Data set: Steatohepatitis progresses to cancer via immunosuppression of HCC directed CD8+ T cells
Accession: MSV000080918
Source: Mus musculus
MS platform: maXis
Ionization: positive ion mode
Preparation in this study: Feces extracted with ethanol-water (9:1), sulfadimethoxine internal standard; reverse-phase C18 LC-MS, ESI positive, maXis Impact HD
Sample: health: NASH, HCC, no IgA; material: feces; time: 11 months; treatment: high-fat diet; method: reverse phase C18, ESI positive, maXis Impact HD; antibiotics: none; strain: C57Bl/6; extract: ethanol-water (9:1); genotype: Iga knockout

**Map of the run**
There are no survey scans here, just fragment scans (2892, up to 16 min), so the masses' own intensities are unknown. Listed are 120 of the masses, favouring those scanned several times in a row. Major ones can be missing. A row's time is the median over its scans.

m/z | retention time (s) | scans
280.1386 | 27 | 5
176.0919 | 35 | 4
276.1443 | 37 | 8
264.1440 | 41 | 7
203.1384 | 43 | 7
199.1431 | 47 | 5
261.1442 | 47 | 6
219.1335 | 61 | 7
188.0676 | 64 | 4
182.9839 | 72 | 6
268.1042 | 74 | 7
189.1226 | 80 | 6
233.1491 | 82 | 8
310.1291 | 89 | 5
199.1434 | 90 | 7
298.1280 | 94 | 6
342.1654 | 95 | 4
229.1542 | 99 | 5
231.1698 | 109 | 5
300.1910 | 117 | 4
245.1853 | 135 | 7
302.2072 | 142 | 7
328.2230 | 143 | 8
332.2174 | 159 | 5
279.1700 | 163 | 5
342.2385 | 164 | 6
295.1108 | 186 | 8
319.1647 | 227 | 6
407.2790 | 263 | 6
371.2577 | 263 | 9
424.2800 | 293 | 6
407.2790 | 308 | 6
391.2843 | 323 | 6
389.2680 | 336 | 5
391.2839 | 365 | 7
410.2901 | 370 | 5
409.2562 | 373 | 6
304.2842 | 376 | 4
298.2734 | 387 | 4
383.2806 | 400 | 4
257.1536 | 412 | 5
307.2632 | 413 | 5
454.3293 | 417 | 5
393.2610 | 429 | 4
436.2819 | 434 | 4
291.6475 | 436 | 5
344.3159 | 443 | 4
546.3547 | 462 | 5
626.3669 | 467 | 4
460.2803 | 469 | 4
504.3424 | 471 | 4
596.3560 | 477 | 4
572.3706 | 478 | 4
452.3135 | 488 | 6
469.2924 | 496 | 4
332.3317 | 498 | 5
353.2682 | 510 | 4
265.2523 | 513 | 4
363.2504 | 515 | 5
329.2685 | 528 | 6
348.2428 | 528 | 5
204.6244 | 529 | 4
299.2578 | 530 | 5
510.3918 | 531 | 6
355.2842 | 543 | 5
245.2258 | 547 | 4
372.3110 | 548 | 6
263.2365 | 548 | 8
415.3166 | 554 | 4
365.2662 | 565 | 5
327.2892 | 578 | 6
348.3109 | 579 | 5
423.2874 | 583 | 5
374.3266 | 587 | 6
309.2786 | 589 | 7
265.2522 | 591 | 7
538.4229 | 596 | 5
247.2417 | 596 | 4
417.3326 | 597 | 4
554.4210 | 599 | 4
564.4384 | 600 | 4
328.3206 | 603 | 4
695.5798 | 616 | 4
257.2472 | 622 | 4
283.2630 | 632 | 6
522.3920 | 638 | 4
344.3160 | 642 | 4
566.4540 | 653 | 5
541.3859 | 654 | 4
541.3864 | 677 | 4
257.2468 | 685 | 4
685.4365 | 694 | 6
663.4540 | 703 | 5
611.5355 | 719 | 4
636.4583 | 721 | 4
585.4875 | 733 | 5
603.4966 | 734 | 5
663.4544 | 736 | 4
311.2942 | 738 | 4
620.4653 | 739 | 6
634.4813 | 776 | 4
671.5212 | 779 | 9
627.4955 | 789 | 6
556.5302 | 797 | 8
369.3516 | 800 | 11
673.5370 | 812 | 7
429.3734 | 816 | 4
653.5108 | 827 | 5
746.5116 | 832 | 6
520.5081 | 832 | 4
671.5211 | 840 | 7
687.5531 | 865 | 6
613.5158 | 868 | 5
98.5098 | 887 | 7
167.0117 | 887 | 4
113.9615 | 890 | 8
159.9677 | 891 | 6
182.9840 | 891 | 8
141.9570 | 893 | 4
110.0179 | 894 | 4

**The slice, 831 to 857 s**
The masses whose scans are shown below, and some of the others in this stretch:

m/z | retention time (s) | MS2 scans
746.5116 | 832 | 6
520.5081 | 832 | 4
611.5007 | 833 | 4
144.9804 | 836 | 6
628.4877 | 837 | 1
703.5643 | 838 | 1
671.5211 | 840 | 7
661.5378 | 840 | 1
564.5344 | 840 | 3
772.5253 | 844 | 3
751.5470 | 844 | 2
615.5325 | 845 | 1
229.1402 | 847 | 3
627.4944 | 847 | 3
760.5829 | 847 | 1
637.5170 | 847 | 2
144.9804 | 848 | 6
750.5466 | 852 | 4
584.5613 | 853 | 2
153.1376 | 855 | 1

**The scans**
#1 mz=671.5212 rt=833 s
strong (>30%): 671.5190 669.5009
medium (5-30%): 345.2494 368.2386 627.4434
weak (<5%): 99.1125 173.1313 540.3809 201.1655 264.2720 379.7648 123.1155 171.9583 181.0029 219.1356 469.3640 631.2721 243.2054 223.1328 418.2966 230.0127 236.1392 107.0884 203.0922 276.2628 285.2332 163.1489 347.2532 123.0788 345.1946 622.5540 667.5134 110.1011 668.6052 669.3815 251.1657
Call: Tentative composition C40H72NaO6+.

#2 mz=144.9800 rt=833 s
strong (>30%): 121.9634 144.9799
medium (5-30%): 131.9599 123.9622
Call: Likely inorganic or metal-containing ion.

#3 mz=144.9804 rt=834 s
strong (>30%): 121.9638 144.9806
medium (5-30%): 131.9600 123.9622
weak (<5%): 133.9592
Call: Likely inorganic or metal-containing ion.

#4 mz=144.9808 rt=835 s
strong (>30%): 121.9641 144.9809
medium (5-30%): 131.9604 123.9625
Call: Likely inorganic or metal-containing ion.

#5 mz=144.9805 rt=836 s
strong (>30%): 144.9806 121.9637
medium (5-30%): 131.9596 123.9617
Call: Likely inorganic or metal-containing ion.

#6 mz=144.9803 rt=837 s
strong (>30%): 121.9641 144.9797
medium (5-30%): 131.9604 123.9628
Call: Likely inorganic or metal-containing ion.

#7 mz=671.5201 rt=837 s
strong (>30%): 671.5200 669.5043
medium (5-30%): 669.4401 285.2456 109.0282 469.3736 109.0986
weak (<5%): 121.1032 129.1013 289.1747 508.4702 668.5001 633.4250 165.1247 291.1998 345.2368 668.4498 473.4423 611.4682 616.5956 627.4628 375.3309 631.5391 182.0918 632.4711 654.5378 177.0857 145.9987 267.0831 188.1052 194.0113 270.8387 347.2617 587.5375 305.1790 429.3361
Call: Fragments with one fitting formula: 129.1013 C6H13N2O+, 109.0282 C6H5O2+. Formula: undetermined. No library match.

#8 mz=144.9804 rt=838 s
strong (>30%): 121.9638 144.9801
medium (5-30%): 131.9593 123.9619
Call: Likely inorganic or metal-containing ion.

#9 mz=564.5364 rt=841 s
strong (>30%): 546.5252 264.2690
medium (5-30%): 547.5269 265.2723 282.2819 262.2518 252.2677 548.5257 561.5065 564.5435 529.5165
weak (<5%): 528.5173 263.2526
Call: Ion formula C36H70NO3+; adduct and structure open. A better scan would help confirm this.

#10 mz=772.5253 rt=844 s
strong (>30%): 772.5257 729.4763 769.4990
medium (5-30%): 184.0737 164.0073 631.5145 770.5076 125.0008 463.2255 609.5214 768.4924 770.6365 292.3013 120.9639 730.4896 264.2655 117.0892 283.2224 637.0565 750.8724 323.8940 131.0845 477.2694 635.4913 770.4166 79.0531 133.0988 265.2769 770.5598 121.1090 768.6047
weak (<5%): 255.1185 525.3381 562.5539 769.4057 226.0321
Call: Tentative composition C43H76NNaO7P+. Another ion of the same compound would help confirm this.

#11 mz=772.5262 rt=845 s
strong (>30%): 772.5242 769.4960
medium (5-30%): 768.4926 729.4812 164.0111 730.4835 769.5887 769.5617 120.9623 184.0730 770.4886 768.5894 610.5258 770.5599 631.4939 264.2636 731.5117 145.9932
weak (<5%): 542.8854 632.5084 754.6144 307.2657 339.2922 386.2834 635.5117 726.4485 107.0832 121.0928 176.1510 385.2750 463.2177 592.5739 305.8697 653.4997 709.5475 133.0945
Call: Tentative composition C43H76NNaO7P+. Another ion of the same compound would help confirm this.

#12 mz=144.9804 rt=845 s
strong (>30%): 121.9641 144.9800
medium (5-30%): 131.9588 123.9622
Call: Likely inorganic or metal-containing ion.

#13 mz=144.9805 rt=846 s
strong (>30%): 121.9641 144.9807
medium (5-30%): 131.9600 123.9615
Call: Likely inorganic or metal-containing ion.

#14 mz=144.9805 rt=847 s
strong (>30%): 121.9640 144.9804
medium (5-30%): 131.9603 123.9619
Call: Likely inorganic or metal-containing ion.

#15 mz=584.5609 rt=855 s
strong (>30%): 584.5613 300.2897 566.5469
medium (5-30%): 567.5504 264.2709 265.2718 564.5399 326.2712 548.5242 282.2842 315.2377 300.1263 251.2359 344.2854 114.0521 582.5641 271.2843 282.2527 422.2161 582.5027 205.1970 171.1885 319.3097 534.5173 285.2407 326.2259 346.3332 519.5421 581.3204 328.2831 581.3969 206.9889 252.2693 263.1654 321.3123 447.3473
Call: Ion formula C36H74NO4+; adduct and structure open.

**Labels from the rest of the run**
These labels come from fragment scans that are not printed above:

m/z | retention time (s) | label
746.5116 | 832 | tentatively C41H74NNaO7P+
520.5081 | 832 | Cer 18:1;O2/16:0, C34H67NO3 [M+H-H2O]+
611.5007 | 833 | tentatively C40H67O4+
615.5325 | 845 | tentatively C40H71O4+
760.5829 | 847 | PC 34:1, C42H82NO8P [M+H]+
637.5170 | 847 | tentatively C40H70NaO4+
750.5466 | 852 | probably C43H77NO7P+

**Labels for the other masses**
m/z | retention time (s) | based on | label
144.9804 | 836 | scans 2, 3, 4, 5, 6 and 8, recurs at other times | probably an inorganic or metal-containing ion (perhaps background, or a peak's tail)
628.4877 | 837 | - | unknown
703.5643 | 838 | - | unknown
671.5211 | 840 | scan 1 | tentatively C40H72NaO6+
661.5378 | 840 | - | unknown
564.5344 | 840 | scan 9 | probably C36H70NO3+
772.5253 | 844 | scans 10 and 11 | tentatively C43H76NNaO7P+
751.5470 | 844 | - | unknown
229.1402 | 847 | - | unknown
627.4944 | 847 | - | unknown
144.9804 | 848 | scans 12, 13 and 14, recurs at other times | probably an inorganic or metal-containing ion (perhaps background, or a peak's tail)
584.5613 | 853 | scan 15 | probably C36H74NO4+
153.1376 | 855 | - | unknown